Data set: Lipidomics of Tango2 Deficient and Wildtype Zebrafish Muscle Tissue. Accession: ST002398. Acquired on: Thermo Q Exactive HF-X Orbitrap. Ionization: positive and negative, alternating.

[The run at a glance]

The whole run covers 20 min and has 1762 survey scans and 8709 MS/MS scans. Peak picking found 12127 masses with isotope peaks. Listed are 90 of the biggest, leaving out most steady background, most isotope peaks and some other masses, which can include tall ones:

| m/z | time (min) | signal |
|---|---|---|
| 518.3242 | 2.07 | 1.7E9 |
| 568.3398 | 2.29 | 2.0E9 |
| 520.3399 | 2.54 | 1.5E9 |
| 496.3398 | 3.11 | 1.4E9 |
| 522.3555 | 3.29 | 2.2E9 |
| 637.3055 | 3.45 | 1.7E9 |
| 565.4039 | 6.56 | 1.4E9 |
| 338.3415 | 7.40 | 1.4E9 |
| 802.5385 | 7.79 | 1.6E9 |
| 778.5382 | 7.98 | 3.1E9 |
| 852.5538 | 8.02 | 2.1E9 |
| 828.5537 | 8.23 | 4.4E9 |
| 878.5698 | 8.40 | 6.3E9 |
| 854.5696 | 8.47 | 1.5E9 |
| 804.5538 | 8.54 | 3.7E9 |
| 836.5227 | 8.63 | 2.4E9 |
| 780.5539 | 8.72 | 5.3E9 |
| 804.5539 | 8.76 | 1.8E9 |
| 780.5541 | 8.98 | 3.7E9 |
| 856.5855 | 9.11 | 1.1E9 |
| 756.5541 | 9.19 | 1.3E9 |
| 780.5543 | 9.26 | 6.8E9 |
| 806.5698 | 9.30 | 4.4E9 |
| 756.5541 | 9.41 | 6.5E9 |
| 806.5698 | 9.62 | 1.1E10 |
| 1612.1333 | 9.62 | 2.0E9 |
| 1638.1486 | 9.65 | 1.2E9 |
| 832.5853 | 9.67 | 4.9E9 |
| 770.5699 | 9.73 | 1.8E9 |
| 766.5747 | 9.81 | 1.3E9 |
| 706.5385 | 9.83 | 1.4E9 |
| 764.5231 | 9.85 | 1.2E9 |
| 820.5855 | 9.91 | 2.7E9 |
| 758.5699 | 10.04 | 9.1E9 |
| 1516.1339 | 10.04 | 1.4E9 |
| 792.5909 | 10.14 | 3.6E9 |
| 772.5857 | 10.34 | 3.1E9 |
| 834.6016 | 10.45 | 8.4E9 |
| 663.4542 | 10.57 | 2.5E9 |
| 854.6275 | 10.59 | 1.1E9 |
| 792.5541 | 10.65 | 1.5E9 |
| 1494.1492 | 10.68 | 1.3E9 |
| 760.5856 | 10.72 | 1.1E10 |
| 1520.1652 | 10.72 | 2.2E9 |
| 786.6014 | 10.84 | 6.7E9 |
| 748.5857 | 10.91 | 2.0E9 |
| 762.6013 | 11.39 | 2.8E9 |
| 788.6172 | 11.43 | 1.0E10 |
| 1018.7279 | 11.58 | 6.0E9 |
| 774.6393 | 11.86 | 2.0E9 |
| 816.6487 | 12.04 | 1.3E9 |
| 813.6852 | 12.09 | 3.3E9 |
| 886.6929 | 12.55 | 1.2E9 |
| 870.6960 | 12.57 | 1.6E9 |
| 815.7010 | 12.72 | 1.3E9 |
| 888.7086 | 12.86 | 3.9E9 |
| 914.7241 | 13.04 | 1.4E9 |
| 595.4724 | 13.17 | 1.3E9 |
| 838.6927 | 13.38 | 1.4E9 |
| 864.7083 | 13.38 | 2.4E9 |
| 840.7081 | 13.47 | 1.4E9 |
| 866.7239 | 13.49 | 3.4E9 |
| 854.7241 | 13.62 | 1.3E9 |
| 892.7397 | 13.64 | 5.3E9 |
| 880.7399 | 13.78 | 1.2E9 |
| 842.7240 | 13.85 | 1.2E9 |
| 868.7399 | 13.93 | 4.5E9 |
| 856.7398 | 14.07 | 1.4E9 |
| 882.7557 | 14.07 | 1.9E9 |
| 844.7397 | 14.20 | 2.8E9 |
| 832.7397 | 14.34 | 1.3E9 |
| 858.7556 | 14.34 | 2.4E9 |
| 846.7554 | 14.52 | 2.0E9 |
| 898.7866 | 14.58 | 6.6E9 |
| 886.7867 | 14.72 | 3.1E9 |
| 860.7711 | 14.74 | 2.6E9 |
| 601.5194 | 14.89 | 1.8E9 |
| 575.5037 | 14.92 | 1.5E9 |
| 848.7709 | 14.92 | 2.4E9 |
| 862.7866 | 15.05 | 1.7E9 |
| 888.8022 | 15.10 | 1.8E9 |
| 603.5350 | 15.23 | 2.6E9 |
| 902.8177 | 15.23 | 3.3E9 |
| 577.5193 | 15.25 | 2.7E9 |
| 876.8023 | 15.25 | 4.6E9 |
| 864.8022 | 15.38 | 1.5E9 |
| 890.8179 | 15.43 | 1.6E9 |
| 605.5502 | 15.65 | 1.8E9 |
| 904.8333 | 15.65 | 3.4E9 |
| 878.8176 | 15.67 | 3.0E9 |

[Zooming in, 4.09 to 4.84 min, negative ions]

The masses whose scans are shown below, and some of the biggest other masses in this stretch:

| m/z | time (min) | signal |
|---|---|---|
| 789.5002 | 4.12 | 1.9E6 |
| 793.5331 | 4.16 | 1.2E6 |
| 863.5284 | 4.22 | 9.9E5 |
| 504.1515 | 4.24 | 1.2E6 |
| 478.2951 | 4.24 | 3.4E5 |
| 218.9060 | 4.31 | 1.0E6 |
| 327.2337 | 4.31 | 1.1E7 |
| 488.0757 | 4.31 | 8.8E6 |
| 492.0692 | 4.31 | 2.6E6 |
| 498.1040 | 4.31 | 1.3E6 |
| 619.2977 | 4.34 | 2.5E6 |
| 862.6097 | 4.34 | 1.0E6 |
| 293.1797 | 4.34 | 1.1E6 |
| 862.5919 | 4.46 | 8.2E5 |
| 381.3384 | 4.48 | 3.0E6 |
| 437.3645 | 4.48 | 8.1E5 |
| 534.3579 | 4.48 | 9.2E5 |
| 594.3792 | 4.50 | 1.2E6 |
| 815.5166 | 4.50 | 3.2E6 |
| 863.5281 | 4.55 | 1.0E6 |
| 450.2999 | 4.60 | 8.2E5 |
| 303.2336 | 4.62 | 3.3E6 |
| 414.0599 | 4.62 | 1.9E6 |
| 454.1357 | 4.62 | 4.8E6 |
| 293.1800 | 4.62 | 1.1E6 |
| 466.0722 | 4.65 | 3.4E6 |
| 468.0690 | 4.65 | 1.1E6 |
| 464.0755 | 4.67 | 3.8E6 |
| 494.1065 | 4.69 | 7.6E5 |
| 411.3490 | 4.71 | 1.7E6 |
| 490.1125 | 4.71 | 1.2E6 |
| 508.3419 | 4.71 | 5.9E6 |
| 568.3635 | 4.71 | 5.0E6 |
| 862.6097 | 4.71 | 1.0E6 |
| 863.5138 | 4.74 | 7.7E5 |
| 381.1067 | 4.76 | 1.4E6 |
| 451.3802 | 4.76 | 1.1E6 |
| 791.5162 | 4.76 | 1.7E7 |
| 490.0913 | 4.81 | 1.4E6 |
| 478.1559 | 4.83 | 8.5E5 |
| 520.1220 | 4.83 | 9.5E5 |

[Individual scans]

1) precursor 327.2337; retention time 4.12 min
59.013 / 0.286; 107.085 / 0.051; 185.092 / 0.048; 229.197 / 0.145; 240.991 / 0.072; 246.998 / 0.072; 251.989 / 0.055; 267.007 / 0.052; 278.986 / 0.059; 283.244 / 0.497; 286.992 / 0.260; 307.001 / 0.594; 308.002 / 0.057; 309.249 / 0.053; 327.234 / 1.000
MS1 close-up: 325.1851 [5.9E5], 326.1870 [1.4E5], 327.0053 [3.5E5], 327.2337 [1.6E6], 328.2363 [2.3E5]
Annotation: Ion formula C22H31O2-; adduct and structure open.

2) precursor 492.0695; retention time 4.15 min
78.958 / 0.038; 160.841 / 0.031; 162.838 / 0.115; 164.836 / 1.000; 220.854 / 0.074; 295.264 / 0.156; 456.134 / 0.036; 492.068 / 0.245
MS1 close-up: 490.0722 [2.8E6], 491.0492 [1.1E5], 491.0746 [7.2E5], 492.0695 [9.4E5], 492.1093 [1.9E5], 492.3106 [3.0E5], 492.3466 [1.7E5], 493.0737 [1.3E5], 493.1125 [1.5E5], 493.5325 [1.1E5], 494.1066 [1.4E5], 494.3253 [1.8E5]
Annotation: Reads as inorganic or metal-containing ion.

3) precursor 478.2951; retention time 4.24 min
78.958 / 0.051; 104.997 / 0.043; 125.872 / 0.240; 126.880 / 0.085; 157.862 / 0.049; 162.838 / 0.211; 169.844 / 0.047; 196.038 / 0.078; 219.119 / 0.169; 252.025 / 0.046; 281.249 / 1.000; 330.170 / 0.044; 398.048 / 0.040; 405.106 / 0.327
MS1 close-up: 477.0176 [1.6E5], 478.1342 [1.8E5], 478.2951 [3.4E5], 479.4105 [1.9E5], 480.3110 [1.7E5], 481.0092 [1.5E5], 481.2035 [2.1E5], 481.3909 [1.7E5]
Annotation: [M-H]- of LPE 18:1, C23H46NO7P (rule-based lipid annotation). The chain is known only by its carbons and double bonds.
Annotated peaks: 219.119 C17H15-; 281.249 C18H33O2-; 330.170 C12H29NO7P-

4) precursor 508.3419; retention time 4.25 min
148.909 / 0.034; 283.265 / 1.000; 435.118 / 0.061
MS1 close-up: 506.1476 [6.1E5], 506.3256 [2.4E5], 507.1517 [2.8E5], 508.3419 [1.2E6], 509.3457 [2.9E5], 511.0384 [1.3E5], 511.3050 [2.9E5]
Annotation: Likely formula C25H52NO7P ([M-H]-, ion C25H51NO7P-).
Possible structures for C25H52NO7P [M-H]- (probability): CCCCCCCCCCCCCCCCCC(=O)OCC(O)COP(=O)(O)OCCN(C)C (0.47); something else (0.53)
Annotated peaks: 283.265 C18H35O2-

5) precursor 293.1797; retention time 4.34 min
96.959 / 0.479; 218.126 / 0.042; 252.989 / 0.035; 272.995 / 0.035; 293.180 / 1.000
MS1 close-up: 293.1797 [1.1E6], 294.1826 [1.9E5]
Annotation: Likely formula C14H30O4S ([M-H]-, ion C14H29O4S-).

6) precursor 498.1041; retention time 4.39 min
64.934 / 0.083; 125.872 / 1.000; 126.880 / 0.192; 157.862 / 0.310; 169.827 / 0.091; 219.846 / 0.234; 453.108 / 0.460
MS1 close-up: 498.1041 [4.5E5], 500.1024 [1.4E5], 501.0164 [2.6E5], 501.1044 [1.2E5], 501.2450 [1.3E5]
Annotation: Reads as inorganic or metal-containing ion.

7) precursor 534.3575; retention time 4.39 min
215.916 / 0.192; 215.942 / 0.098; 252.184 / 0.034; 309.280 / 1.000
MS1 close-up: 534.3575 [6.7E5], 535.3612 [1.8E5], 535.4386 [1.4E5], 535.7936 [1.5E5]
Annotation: A weak lead: LPE 22:1, C27H54NO7P, [M-H]-.
Annotated peaks: 309.280 C20H37O2-

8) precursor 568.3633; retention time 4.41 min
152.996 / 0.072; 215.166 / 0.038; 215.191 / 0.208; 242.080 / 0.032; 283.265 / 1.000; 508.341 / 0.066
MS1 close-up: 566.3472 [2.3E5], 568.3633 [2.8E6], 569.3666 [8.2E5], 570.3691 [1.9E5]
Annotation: Level 3: LPC 18:0 | C26H54NO7P | [M+HCOO]-.
Annotated peaks: 152.996 C3H6O5P-; 283.265 C18H35O2-; 508.341 C25H51NO7P-

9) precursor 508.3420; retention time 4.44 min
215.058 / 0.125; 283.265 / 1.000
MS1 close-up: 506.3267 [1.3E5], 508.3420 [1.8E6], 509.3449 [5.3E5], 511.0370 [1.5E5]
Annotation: Likely formula C25H52NO7P ([M-H]-, ion C25H51NO7P-).
Possible structures for C25H52NO7P [M-H]- (probability): CCCCCCCCCCCCCCCCCC(=O)OCC(O)COP(=O)(O)OCCN(C)C (0.47); something else (0.53)
Annotated peaks: 283.265 C18H35O2-

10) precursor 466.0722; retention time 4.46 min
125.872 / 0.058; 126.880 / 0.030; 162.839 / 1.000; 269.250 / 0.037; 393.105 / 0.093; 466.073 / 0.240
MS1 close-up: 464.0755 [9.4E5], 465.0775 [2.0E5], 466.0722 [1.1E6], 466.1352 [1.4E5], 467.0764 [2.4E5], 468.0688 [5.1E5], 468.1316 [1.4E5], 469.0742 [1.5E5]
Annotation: Reads as inorganic or metal-containing ion.

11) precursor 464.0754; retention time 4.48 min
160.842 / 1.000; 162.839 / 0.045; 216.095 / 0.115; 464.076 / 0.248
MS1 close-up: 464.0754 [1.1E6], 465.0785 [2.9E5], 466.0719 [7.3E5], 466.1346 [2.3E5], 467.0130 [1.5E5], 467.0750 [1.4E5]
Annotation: Reads as inorganic or metal-containing ion.

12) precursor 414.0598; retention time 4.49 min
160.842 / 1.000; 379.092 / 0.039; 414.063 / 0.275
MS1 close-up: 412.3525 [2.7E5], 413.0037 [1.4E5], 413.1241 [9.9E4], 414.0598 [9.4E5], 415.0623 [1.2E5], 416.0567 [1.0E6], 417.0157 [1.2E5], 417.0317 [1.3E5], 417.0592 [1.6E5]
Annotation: Reads as inorganic or metal-containing ion.

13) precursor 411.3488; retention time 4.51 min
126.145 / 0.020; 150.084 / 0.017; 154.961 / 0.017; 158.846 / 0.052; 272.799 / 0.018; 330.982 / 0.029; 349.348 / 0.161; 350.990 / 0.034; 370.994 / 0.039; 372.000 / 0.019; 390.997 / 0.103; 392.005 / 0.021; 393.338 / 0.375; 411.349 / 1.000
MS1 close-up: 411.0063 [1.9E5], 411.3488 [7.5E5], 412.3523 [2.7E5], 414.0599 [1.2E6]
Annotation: Likely formula C25H48O4 ([M-H]-, ion C25H47O4-).
Annotated peaks: 349.348 C24H45O-; 393.338 C25H45O3-; 411.349 precursor

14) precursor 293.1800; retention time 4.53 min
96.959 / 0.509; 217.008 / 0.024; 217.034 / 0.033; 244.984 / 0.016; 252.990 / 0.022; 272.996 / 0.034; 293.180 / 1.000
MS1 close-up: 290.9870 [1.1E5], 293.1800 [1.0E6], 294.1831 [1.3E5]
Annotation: Likely formula C14H30O4S ([M-H]-, ion C14H29O4S-).

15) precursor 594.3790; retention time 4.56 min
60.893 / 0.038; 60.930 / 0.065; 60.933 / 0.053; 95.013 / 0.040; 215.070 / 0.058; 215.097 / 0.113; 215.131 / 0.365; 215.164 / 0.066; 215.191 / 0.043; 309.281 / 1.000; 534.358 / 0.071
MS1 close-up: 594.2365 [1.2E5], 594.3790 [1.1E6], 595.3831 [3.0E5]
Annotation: Lipid: LPC 20:1 (C28H56NO7P, [M+HCOO]-).
Annotated peaks: 215.070 C6H16O6P-; 215.097 C13H13NO2-•; 309.281 C20H37O2-; 534.358 C27H53NO7P-

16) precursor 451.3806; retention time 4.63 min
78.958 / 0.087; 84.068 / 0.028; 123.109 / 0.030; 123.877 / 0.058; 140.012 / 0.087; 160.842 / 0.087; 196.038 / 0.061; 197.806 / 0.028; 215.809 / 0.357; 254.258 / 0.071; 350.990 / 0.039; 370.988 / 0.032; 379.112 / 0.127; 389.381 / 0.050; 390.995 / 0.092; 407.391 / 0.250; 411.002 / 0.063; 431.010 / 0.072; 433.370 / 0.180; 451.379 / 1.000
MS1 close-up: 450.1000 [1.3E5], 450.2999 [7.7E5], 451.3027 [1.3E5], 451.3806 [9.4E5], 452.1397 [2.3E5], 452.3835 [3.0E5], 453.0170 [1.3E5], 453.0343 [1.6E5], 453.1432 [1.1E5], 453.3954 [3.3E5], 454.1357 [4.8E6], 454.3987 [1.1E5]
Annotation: Best ion formula, uncertain: C28H51O4-.

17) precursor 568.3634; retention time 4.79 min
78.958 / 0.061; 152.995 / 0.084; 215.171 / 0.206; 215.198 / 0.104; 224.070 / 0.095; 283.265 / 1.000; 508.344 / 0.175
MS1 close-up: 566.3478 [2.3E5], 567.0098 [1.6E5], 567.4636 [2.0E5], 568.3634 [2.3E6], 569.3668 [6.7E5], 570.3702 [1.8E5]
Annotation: Fragments are those of a lysophosphatidylcholine. Mass fits LPC 18:0, C26H54NO7P, as [M+HCOO]-.
Annotated peaks: 224.070 C7H15NO5P-; 283.265 C18H35O2-; 508.344 C25H51NO7P-

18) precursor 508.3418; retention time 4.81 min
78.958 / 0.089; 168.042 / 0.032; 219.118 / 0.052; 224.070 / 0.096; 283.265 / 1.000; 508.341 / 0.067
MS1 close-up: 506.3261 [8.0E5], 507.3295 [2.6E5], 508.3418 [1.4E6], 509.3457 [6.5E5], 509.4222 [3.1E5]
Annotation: Appears at about the same time as scan 17, whose fragments include this mass, so it may be a piece formed before the scan. From this scan alone: Likely formula C25H52NO7P ([M-H]-, ion C25H51NO7P-). Likely class: Glycerophospholipids.
Possible structures for C25H52NO7P [M-H]- (probability): CCCCCCCCCCCCCCCCCC(=O)OCC(O)COP(=O)(O)OCCN(C)C (0.47); something else (0.53)
Annotated peaks: 219.118 C17H15-; 224.070 C7H15NO5P-; 283.265 C18H35O2-; 508.341 precursor

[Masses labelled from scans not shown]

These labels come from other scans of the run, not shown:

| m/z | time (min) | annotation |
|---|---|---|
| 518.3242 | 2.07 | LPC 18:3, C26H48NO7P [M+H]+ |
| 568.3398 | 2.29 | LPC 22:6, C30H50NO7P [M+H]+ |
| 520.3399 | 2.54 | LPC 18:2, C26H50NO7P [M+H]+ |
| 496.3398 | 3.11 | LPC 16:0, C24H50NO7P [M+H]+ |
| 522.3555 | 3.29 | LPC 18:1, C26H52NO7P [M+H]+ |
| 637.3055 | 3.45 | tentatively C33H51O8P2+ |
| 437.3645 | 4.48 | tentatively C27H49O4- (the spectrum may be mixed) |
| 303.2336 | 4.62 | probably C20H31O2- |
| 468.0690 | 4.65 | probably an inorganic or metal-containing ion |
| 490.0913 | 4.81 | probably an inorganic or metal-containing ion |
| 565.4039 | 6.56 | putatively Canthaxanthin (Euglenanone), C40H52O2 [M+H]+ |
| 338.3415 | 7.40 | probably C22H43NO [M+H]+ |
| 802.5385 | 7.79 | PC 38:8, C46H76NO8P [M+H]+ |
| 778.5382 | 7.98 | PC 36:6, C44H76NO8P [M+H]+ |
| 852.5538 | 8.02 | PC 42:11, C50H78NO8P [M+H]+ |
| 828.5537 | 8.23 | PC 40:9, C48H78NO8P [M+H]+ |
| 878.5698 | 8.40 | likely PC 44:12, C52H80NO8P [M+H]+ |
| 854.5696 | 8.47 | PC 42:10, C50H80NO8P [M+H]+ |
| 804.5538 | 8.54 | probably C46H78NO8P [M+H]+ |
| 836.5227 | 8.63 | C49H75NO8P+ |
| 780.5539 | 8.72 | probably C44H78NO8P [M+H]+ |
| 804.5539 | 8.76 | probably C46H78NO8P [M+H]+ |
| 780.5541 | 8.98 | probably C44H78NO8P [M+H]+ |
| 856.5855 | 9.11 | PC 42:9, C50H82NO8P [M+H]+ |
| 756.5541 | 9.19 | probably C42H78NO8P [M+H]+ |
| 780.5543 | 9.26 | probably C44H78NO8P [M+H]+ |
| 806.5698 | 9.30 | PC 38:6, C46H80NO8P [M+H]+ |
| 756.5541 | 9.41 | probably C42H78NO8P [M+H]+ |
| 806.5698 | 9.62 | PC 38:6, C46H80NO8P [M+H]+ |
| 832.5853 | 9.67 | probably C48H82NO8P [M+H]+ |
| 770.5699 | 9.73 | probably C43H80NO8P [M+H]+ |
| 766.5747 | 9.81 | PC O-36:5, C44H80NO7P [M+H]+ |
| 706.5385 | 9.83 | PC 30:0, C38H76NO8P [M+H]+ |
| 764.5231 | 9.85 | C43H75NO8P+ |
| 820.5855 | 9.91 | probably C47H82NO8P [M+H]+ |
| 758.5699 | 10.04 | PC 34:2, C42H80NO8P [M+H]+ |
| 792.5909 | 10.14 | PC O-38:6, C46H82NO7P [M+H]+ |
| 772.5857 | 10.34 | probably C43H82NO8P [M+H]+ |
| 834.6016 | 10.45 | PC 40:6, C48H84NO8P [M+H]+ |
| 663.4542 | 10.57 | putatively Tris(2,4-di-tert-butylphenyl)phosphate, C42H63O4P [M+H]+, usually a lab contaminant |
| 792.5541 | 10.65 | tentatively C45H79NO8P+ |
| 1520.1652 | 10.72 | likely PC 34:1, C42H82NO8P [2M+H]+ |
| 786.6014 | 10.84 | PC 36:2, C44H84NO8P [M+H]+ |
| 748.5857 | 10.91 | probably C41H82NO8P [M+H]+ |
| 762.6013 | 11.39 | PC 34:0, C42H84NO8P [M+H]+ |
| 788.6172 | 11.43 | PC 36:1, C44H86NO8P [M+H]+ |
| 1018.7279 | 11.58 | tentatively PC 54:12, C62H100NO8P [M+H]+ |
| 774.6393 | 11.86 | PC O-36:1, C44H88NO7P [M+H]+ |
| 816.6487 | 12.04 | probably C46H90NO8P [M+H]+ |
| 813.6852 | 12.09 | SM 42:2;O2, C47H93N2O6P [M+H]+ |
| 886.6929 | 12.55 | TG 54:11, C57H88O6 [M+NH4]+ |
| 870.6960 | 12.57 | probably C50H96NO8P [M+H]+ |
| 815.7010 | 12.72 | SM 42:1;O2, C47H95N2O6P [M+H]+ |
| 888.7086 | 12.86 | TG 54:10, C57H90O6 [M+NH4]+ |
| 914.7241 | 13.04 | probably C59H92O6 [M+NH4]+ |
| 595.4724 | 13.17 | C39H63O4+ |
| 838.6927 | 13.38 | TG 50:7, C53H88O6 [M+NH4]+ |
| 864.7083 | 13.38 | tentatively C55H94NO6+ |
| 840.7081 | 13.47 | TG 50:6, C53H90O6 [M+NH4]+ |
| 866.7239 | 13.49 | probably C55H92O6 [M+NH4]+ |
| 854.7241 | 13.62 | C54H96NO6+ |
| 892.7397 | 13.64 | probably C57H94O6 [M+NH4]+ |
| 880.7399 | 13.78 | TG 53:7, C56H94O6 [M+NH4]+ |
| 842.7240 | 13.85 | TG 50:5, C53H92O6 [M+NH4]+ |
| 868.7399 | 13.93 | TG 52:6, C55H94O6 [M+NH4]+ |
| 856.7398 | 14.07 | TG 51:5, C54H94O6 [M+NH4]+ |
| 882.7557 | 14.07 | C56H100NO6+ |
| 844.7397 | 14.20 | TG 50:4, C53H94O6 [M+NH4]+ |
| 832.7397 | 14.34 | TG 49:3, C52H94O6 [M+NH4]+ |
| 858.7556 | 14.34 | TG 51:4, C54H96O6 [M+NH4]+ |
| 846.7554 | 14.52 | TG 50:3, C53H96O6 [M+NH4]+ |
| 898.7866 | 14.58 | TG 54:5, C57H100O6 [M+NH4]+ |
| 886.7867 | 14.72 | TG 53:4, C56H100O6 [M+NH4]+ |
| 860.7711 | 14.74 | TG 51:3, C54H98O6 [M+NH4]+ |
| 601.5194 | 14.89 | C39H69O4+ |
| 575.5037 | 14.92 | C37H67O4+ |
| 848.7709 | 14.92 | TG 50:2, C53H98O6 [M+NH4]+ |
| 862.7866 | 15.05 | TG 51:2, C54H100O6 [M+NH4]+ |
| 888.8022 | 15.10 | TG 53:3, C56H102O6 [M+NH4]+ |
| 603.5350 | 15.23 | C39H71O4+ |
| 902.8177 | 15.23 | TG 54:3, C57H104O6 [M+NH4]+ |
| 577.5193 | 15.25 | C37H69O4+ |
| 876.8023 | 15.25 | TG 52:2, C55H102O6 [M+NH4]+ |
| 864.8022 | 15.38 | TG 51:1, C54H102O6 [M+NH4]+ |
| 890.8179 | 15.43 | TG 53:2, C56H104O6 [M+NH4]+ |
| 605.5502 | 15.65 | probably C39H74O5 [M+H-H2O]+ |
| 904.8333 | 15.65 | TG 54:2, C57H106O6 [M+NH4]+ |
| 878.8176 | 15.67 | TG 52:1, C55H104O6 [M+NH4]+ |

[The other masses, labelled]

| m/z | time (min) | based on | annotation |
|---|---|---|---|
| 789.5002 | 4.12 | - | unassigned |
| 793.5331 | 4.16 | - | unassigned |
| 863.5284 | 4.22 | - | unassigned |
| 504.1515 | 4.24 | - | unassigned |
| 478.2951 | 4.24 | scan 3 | LPE 18:1, C23H46NO7P [M-H]- |
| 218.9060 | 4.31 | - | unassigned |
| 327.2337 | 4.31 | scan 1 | probably C22H31O2- |
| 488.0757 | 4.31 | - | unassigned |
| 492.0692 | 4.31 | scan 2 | probably an inorganic or metal-containing ion |
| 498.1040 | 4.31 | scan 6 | probably an inorganic or metal-containing ion |
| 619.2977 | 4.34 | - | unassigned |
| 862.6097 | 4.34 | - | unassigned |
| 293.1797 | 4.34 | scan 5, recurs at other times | probably C14H30O4S [M-H]- (perhaps background, or a peak's tail) |
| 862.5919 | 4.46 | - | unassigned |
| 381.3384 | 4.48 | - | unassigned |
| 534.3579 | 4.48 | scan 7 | tentatively LPE 22:1, C27H54NO7P [M-H]- |
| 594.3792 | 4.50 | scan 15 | LPC 20:1, C28H56NO7P [M+HCOO]- |
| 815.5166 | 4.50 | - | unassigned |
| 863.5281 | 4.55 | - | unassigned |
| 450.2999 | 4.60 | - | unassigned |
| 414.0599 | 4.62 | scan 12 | probably an inorganic or metal-containing ion |
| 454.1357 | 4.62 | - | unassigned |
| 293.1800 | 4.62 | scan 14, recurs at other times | probably C14H30O4S [M-H]- (perhaps background, or a peak's tail) |
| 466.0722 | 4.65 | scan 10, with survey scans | probably an isotope peak of 464.0755 |
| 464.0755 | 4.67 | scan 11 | probably an inorganic or metal-containing ion |
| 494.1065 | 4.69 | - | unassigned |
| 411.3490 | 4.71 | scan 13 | probably C25H48O4 [M-H]- |
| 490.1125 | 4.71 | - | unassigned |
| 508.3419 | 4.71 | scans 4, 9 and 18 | probably C25H52NO7P [M-H]- |
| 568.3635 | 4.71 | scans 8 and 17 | LPC 18:0, C26H54NO7P [M+HCOO]- |
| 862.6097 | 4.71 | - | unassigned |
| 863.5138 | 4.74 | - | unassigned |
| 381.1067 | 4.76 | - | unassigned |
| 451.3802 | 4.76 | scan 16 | tentatively C28H51O4- |
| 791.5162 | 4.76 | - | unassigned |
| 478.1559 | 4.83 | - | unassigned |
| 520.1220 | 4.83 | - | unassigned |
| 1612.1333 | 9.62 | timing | probably [2M+H]+ of the molecule that gives 806.5698 (PC 38:6) |
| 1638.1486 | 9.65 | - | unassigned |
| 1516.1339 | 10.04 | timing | probably [2M+H]+ of the molecule that gives 758.5699 (PC 34:2) |
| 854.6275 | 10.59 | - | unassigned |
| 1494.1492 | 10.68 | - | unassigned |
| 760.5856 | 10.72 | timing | probably [M+H]+ of the molecule that gives 1520.1652 (likely PC 34:1) |

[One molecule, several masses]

- At 9.62 min, 2 masses probably come from one molecule, PC 38:6 (C46H80NO8P): 806.5698 [M+H]+ and 1612.1333 [2M+H]+.
- At 10.04 min, 2 masses probably come from one molecule, PC 34:2 (C42H80NO8P): 758.5699 [M+H]+ and 1516.1339 [2M+H]+.
- At 10.72 min, 2 masses probably come from one molecule, likely PC 34:1 (C42H82NO8P): 1520.1652 [2M+H]+ and 760.5856 [M+H]+.